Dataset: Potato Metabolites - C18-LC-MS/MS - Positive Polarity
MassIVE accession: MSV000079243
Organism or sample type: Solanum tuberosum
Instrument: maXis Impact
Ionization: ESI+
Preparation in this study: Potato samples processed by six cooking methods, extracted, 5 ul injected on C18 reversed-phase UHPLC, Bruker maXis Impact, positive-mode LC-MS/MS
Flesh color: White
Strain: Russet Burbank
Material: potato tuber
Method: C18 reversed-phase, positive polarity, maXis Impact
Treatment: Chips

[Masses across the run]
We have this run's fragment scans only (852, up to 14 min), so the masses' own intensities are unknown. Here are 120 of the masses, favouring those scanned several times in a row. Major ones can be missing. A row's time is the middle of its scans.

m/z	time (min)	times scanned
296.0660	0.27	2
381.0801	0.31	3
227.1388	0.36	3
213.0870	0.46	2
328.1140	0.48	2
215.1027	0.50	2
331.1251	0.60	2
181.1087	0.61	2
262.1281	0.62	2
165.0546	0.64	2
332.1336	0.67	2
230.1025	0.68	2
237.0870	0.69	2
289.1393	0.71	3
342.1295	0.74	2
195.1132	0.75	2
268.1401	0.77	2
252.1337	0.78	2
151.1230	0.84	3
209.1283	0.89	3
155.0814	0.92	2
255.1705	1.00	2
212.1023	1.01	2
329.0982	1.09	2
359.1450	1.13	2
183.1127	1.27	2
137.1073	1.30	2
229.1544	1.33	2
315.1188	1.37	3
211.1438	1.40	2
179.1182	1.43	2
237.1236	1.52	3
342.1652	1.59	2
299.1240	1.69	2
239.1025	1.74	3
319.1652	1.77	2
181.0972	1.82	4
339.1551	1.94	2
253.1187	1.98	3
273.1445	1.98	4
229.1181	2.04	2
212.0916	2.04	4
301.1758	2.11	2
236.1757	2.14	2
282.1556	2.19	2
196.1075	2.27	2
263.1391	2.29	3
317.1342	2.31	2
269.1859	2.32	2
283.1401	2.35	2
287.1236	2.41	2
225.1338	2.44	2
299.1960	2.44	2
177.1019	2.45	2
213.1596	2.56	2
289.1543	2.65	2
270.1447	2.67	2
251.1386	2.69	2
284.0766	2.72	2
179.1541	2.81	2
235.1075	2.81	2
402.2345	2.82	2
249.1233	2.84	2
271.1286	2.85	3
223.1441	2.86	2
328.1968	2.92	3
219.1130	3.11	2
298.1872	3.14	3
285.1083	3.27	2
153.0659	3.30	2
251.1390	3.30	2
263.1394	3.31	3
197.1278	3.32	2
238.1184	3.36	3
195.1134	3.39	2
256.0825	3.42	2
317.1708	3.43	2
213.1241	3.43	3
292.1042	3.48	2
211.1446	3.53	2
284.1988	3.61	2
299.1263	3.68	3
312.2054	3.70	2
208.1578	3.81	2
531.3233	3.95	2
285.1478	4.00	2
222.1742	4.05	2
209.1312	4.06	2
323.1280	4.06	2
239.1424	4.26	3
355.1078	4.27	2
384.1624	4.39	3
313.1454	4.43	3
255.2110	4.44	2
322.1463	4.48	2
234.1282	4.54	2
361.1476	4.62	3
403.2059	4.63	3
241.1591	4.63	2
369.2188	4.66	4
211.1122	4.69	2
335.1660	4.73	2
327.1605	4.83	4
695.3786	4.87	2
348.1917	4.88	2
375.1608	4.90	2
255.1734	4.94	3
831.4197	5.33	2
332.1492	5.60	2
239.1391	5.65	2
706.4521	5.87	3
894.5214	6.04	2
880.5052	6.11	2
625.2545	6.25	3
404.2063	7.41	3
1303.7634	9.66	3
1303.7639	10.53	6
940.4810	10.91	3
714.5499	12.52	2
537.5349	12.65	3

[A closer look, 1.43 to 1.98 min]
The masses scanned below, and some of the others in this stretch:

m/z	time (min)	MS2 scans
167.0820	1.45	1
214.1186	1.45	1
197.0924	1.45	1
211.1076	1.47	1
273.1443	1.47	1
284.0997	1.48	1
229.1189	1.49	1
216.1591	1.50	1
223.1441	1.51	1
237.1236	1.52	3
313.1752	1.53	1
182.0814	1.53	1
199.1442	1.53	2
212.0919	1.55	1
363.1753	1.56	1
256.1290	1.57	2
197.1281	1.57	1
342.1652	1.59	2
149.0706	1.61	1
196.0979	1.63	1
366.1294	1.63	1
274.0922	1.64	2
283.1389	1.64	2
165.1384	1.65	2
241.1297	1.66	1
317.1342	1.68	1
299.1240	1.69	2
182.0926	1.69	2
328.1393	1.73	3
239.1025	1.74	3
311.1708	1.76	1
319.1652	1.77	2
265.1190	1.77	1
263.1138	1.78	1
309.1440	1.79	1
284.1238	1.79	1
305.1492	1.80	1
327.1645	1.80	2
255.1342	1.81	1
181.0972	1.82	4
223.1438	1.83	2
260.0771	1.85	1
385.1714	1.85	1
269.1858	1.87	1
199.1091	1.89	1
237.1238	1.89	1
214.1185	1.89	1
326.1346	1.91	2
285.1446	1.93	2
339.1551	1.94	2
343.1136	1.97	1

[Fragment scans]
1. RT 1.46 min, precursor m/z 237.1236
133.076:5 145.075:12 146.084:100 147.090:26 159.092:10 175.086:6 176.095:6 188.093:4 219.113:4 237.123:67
Ion formula C12H17N2O3+; adduct and structure open. Confidence 1.00.
Peaks: 237.123 C12H17N2O3+ (precursor); 219.113 C12H15N2O2+ loss of H2O; 175.086 C10H11N2O+ loss of C2H6O2; 159.092 C10H11N2+ loss of C2H6O3; 146.084 C9H10N2+•; 145.075 C9H9N2+ loss of C3H8O3; 133.076 C8H9N2+ loss of C4H8O3

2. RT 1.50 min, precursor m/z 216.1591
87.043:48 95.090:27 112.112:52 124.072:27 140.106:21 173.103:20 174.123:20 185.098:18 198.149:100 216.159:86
C11H22NO3+; most likely C11H21NO3 as [M+H]+. No structure assigned. Some main peaks are unassigned, so the spectrum may be mixed.

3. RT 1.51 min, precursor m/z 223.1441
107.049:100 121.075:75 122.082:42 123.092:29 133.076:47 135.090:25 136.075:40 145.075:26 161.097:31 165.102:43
Ion formula probably C12H19N2O2+. Confidence 0.81.
Peaks: 165.102 C9H13N2O+ loss of C3H6O; 161.097 C11H13O+ loss of CH6N2O; 145.075 C9H9N2+; 136.075 C8H10NO+ loss of C4H9NO; 133.076 C8H9N2+ loss of C4H10O2; 123.092 C7H11N2+ loss of C5H8O2; 121.075 C7H9N2+ loss of C5H10O2; 107.049 C7H7O+ loss of C5H12N2O

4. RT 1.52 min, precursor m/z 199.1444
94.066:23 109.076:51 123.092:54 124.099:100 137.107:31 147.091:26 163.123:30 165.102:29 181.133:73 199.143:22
Ion formula C10H19N2O2+; adduct and structure open. Confidence 0.99.
Peaks: 199.143 C10H19N2O2+ (precursor); 181.133 C10H17N2O+ loss of H2O; 165.102 C9H13N2O+; 163.123 C10H15N2+ loss of 2 H2O; 137.107 C8H13N2+ loss of C2H6O2; 123.092 C7H11N2+ loss of C3H8O2; 109.076 C6H9N2+ loss of C4H10O2

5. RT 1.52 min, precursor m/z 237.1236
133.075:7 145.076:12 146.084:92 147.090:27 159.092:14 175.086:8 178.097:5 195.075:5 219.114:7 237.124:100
Ion formula C12H17N2O3+; adduct and structure open. Confidence 1.00.
Peaks: 237.124 C12H17N2O3+ (precursor); 219.114 C12H15N2O2+ loss of H2O; 175.086 C10H11N2O+ loss of C2H6O2; 159.092 C10H11N2+ loss of C2H6O3; 146.084 C9H10N2+•; 145.076 C9H9N2+ loss of C3H8O3; 133.075 C8H9N2+ loss of C4H8O3

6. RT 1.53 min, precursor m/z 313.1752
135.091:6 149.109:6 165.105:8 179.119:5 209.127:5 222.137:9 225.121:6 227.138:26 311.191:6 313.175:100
No confident formula. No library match.

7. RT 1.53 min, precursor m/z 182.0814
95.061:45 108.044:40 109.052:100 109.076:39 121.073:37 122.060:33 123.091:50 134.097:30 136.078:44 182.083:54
Neutral losses: C2H4O2 to 122.060. Fragments with one fitting formula: 134.097 C9H12N+, 109.076 C6H9N2+. No confident formula. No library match.

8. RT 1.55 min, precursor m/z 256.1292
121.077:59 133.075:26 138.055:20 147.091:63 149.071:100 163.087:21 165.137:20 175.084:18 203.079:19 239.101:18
Ion formula C11H18N3O4+; adduct and structure open. Confidence 1.00.
Peaks: 239.101 C11H15N2O4+ loss of NH3; 163.087 C9H11N2O+ loss of C2H7NO3; 149.071 C8H9N2O+ loss of C3H9NO3; 138.055 C7H8NO2+ loss of C4H10N2O2; 133.075 C8H9N2+ loss of C3H9NO4; 121.077 C7H9N2+ loss of C4H9NO4

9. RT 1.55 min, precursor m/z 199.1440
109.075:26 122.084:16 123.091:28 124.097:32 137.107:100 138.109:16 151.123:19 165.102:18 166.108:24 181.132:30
C10H19N2O2+; most likely C10H18N2O2 as [M+H]+. No structure assigned. Confidence 0.95.
Peaks: 181.132 C10H17N2O+ loss of H2O; 165.102 C9H13N2O+; 151.123 C9H15N2+ loss of CH4O2; 137.107 C8H13N2+ loss of C2H6O2; 123.091 C7H11N2+ loss of C3H8O2; 122.084 C7H10N2+•; 109.075 C6H9N2+ loss of C4H10O2

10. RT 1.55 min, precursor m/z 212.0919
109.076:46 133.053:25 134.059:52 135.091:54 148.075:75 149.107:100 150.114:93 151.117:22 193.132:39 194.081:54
C10H14NO4+; most likely C10H13NO4 as [M+H]+. No structure assigned. Some main peaks are unassigned, so the spectrum may be mixed.

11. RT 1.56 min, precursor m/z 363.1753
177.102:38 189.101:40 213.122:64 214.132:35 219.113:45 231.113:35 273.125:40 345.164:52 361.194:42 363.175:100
Neutral losses: H2O to 345.164. Ranked ion formulas (unconfirmed): C15H27N2O8+, score 0.66. Top candidate: [M+H]+ of C15H26N2O8. If C15H27N2O8+: fragments: 345.164 C15H25N2O7+, 273.125 C15H17N2O3+, 231.113 C13H15N2O2+, 219.113 C12H15N2O2+, 213.122 C10H17N2O3+, 189.101 C11H13N2O+, 177.102 C10H13N2O+. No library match.

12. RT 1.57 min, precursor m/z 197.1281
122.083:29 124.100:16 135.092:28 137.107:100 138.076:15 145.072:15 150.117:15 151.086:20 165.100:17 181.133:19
C10H17N2O2+; most likely C10H16N2O2 as [M+H]+. No structure assigned. Confidence 0.81.
Peaks: 151.086 C8H11N2O+ loss of C2H6O; 137.107 C8H13N2+ loss of C2H4O2; 122.083 C7H10N2+•

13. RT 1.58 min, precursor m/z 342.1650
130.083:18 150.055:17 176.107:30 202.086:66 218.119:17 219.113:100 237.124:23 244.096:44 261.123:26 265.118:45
Ranked ion formulas (unconfirmed): C15H24N3O6+, score 0.21. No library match.

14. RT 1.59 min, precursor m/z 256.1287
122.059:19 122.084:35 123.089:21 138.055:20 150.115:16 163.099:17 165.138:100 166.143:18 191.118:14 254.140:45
Ion formula probably C11H18N3O4+. This scan alone may not settle the call. Confidence 0.73.
Peaks: 165.138 C10H17N2+ loss of CHNO4; 163.099 C10H13NO+•; 150.115 C9H14N2+•; 138.055 C7H8NO2+ loss of C4H10N2O2; 122.084 C7H10N2+•; 122.059 C7H8NO+ loss of C4H10N2O3

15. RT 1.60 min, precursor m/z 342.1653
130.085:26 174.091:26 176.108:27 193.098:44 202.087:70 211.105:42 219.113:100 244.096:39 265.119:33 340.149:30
Ranked ion formulas (unconfirmed): C15H24N3O6+, score 0.32. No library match.

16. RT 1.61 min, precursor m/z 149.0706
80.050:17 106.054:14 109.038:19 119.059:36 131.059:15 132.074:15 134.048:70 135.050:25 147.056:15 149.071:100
C8H9N2O+; most likely C8H8N2O as [M+H]+. No structure assigned.

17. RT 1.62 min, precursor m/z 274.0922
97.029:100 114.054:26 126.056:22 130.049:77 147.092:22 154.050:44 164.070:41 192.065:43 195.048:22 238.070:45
Ion formula probably C11H16NO7+. Confidence 0.85.
Peaks: 238.070 C11H12NO5+ loss of 2 H2O; 192.065 C10H10NO3+; 164.070 C9H10NO2+ loss of C2H6O5; 154.050 C7H8NO3+ loss of C4H8O4; 130.049 C5H8NO3+ loss of C6H8O4; 126.056 C6H8NO2+ loss of C5H8O5; 114.054 C5H8NO2+ loss of C6H8O5; 97.029 C5H5O2+ loss of C6H11NO5

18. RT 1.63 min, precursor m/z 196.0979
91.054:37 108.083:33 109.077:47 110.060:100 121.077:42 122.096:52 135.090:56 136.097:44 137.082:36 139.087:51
Neutral losses: C2H2O3 to 122.096. Fragments with one fitting formula: 122.096 C8H12N+, 91.054 C7H7+. Possible markers: 91.054 (benzyl or tropylium). Ranked ion formulas (unconfirmed): C10H14NO3+, score 0.25. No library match.

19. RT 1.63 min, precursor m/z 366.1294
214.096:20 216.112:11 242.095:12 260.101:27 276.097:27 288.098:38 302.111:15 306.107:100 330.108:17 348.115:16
C16H20N3O7+; most likely C16H19N3O7 as [M+H]+. No structure assigned. Confidence 0.84.
Peaks: 330.108 C16H16N3O5+ loss of 2 H2O; 306.107 C14H16N3O5+ loss of C2H4O2; 302.111 C12H18N2O7+•; 288.098 C14H14N3O4+ loss of C2H6O3; 276.097 C13H14N3O4+ loss of C3H6O3; 260.101 C10H16N2O6+•; 242.095 C15H14O3+•; 216.112 C12H14N3O+ loss of C4H6O6; 214.096 C12H12N3O+ loss of C4H8O6

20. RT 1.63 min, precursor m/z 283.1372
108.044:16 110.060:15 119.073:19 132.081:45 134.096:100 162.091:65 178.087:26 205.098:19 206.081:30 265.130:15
C12H19N4O4+; most likely C12H18N4O4 as [M+H]+. No structure assigned. Confidence 0.92. Likely class: Carboxylic acids and derivatives.
Peaks: 265.130 C12H17N4O3+ loss of H2O; 206.081 C11H12NO3+ loss of CH7N3O; 205.098 C11H13N2O2+ loss of CH6N2O2; 178.087 C10H12NO2+ loss of C2H7N3O2; 162.091 C10H12NO+ loss of C2H7N3O3; 134.096 C9H12N+ loss of C3H7N3O4; 132.081 C9H10N+ loss of C3H9N3O4; 119.073 C8H9N+•; 110.060 C6H8NO+ loss of C6H11N3O3; 108.044 C6H6NO+ loss of C6H13N3O3

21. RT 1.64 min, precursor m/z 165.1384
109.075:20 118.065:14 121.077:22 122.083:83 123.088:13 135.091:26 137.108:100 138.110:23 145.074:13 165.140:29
C10H17N2+; most likely C10H16N2 as [M+H]+. No structure assigned. Confidence 0.90.
Peaks: 165.140 C10H17N2+ (precursor); 137.108 C8H13N2+ loss of C2H4; 122.083 C7H10N2+•; 121.077 C7H9N2+ loss of C3H8
Structure candidates for C10H16N2 [M+H]+, most likely first: 3,5-Dimethyl-2-isobutylpyrazine, Cc1cnc(CC(C)C)c(C)n1, p=10%; 2,5-Diethyl-3,6-dimethylpyrazine, CCc1nc(C)c(CC)nc1C, p=7%; 2,5-dimethyl-3-(2-methylpropyl)pyrazine, Cc1cnc(C)c(CC(C)C)n1, p=4%; other, p=79%

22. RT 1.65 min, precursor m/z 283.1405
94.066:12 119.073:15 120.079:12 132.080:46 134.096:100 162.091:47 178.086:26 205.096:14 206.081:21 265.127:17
C12H19N4O4+; most likely C12H18N4O4 as [M+H]+. No structure assigned. Confidence 0.93. Likely class: Carboxylic acids and derivatives.
Peaks: 265.127 C12H17N4O3+ loss of H2O; 206.081 C11H12NO3+ loss of CH7N3O; 205.096 C11H13N2O2+ loss of CH6N2O2; 178.086 C10H12NO2+ loss of C2H7N3O2; 162.091 C10H12NO+ loss of C2H7N3O3; 134.096 C9H12N+ loss of C3H7N3O4; 132.080 C9H10N+ loss of C3H9N3O4; 119.073 C8H9N+•

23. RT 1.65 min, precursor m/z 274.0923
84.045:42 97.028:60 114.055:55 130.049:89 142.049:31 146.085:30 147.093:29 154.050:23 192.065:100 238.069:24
Ion formula probably C11H16NO7+. Confidence 0.81.
Peaks: 192.065 C10H10NO3+; 154.050 C7H8NO3+ loss of C4H8O4; 142.049 C6H8NO3+ loss of C5H8O4; 130.049 C5H8NO3+ loss of C6H8O4; 114.055 C5H8NO2+ loss of C6H8O5; 97.028 C5H5O2+ loss of C6H11NO5; 84.045 C4H6NO+ loss of C7H10O6

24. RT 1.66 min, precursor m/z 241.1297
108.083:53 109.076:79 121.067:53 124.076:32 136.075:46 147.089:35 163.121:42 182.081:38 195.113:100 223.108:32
The ion at 121.067 would be the monomer if this is a proton-bound dimer. Fragments with one fitting formula: 109.076 C6H9N2+. No confident formula. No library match.

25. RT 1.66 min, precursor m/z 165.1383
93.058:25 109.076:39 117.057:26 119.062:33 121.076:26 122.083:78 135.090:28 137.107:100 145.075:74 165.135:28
C10H17N2+; most likely C10H16N2 as [M+H]+. No structure assigned.

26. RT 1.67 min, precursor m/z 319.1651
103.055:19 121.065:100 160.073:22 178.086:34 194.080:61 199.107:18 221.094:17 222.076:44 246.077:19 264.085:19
C17H23N2O4+; most likely C17H22N2O4 as [M+H]+. No structure assigned. Confidence 0.75.
Peaks: 246.077 C13H12NO4+ loss of C4H11N; 222.076 C11H12NO4+ loss of C6H11N; 221.094 C11H13N2O3+ loss of C6H10O; 199.107 C9H15N2O3+ loss of C8H8O; 194.080 C10H12NO3+ loss of C7H11NO; 178.086 C10H12NO2+ loss of C7H11NO2; 121.065 C8H9O+ loss of C9H14N2O3; 103.055 C8H7+

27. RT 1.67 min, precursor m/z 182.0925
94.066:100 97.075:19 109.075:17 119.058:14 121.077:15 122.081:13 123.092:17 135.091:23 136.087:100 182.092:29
C8H12N3O2+; most likely C8H11N3O2 as [M+H]+. No structure assigned. Confidence 0.82.
Peaks: 182.092 C8H12N3O2+ (precursor); 136.087 C7H10N3+ loss of CH2O2; 123.092 C7H11N2+ loss of CHNO2; 109.075 C6H9N2+ loss of C2H3NO2; 97.075 C5H9N2+ loss of C3H3NO2; 94.066 C6H8N+ loss of C2H4N2O2

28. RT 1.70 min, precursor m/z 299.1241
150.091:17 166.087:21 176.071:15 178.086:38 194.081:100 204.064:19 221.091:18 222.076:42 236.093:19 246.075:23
Ion formula probably C13H19N2O6+. Confidence 0.81.
Peaks: 246.075 C13H12NO4+ loss of 2 H2O + NH3; 222.076 C11H12NO4+ loss of C2H7NO2; 221.091 C11H13N2O3+ loss of C2H6O3; 194.081 C10H12NO3+ loss of C3H7NO3; 178.086 C10H12NO2+ loss of C3H7NO4; 176.071 C10H10NO2+ loss of C3H9NO4; 166.087 C9H12NO2+ loss of C4H7NO4; 150.091 C9H12NO+ loss of C4H7NO5

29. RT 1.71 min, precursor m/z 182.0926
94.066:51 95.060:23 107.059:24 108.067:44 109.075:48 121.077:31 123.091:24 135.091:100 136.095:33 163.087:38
Ion formula C8H12N3O2+; adduct and structure open.

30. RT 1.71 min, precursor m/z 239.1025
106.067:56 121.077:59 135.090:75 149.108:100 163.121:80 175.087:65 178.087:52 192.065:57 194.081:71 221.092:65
C11H15N2O4+; most likely C11H14N2O4 as [M+H]+. No structure assigned.

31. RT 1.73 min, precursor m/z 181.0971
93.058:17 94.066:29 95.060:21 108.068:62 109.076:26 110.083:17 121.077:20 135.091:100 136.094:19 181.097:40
Ion formula C9H13N2O2+; adduct and structure open. Confidence 1.00.
Peaks: 181.097 C9H13N2O2+ (precursor); 121.077 C7H9N2+ loss of C2H4O2; 109.076 C6H9N2+ loss of C3H4O2; 108.068 C6H8N2+•; 95.060 C5H7N2+ loss of C4H6O2; 94.066 C6H8N+ loss of C3H5NO2; 93.058 C6H7N+•

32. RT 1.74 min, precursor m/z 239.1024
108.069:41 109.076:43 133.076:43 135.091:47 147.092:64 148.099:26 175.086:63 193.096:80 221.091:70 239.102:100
C11H15N2O4+; most likely C11H14N2O4 as [M+H]+. No structure assigned. Confidence 0.95. Likely class: Carboxylic acids and derivatives.
Peaks: 239.102 C11H15N2O4+ (precursor); 221.091 C11H13N2O3+ loss of H2O; 193.096 C10H13N2O2+ loss of CH2O2; 175.086 C10H11N2O+ loss of CH2O2 + H2O; 148.099 C9H12N2+•; 133.076 C8H9N2+ loss of C3H6O4; 109.076 C6H9N2+ loss of C5H6O4; 108.069 C6H8N2+•

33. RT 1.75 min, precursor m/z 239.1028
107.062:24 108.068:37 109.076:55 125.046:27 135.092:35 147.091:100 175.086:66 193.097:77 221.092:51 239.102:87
C11H15N2O4+; most likely C11H14N2O4 as [M+H]+. No structure assigned. Confidence 0.96.
Peaks: 239.102 C11H15N2O4+ (precursor); 221.092 C11H13N2O3+ loss of H2O; 193.097 C10H13N2O2+ loss of CH2O2; 175.086 C10H11N2O+ loss of CH2O2 + H2O; 125.046 C6H7NO2+•; 109.076 C6H9N2+ loss of C5H6O4; 108.068 C6H8N2+•

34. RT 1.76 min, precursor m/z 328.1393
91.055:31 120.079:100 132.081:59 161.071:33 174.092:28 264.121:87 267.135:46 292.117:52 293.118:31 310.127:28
Ion formula probably C15H22NO7+.

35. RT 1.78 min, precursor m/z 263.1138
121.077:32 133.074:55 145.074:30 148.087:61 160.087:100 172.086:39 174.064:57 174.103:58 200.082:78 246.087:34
Ion formula probably C12H15N4O3+. Confidence 0.52.
Peaks: 246.087 C12H12N3O3+ loss of NH3; 200.082 C11H10N3O+ loss of CH5NO2; 174.103 C10H12N3+ loss of C2H3NO3; 172.086 C10H10N3+ loss of C2H5NO3; 160.087 C9H10N3+ loss of C3H5NO3; 148.087 C8H10N3+ loss of C4H5NO3

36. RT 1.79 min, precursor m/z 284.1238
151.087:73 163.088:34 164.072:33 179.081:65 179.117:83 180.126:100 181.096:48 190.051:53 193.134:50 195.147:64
Ranked ion formulas (unconfirmed): C12H18N3O5+, score 0.20. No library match.

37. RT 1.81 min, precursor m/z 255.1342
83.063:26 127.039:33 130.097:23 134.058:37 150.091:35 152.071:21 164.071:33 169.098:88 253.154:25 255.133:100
Ion formula probably C12H19N2O4+. Another ion of the same compound would help confirm this. Confidence 0.75.
Peaks: 255.133 C12H19N2O4+ (precursor); 169.098 C8H13N2O2+ loss of C4H6O2; 164.071 C9H10NO2+ loss of C3H9NO2; 152.071 C8H10NO2+ loss of C4H9NO2; 150.091 C9H12NO+ loss of C3H7NO3; 127.039 C6H7O3+ loss of C6H12N2O

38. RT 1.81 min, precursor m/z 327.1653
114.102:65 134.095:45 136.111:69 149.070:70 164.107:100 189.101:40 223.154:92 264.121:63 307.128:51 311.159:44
Fragments with one fitting formula: 114.102 C5H12N3+. No confident formula. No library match.

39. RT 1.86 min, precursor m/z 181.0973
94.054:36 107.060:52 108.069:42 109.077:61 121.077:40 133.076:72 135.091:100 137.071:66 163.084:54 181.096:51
Ion formula C9H13N2O2+; adduct and structure open.

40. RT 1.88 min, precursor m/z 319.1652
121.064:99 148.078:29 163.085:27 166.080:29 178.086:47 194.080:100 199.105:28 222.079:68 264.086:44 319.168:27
Ion formula probably C17H23N2O4+. Confidence 0.57.
Peaks: 319.168 C17H23N2O4+ (precursor); 222.079 C14H10N2O+•; 194.080 C10H12NO3+ loss of C7H11NO; 178.086 C10H12NO2+ loss of C7H11NO2; 121.064 C8H9O+ loss of C9H14N2O3

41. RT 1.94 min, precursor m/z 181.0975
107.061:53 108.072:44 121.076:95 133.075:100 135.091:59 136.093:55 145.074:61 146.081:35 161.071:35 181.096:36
Ion formula C9H13N2O2+; adduct and structure open.

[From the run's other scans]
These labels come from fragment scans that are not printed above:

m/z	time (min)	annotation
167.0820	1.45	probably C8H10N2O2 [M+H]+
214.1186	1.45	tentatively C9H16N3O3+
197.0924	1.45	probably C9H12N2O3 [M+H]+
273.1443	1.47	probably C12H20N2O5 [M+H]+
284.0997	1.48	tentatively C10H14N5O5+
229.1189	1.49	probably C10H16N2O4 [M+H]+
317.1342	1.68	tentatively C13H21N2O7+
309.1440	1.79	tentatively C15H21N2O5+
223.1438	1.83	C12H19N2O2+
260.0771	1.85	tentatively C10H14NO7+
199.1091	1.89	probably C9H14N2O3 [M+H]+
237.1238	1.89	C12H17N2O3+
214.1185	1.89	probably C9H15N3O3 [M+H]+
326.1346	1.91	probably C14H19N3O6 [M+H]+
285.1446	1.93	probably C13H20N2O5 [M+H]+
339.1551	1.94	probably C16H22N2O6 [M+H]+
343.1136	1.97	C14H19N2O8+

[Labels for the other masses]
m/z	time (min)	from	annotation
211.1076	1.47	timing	probably [M+H-H2O]+ of the molecule that gives 229.1189 (C10H16N2O4)
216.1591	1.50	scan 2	probably C11H21NO3 [M+H]+ (the spectrum may be mixed)
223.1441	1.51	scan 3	tentatively C12H19N2O2+
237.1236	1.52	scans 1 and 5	C12H17N2O3+
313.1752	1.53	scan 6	not assigned
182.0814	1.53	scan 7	not assigned
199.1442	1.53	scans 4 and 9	probably C10H18N2O2 [M+H]+
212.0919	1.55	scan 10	probably C10H13NO4 [M+H]+ (the spectrum may be mixed)
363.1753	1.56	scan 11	not assigned
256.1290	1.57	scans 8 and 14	C11H18N3O4+
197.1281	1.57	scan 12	probably C10H16N2O2 [M+H]+
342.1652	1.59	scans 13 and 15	not assigned
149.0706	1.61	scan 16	probably C8H8N2O [M+H]+
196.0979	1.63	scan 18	not assigned
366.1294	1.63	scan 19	probably C16H19N3O7 [M+H]+
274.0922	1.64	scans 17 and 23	tentatively C11H16NO7+
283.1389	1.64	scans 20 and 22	probably C12H18N4O4 [M+H]+
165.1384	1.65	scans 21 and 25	probably C10H16N2 [M+H]+
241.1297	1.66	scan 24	not assigned
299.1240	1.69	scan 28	tentatively C13H19N2O6+
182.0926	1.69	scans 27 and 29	probably C8H11N3O2 [M+H]+
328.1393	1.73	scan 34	tentatively C15H22NO7+
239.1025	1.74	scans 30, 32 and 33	probably C11H14N2O4 [M+H]+
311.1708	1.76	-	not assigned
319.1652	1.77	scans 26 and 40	probably C17H22N2O4 [M+H]+
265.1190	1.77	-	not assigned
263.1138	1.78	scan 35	tentatively C12H15N4O3+
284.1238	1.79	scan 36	not assigned
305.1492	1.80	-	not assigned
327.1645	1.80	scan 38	not assigned
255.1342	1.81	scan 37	tentatively C12H19N2O4+
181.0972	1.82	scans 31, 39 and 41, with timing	probably [M+H-H2O]+ of the molecule that gives 199.1091 (C9H14N2O3)
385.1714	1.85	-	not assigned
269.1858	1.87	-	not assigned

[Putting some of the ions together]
- At 1.49 min, 2 masses probably come from one molecule, C10H16N2O4: 229.1189 [M+H]+ and 211.1076 [M+H-H2O]+.
- At 1.89 min, 2 masses probably come from one molecule, C9H14N2O3: 199.1091 [M+H]+ and 181.0972 [M+H-H2O]+.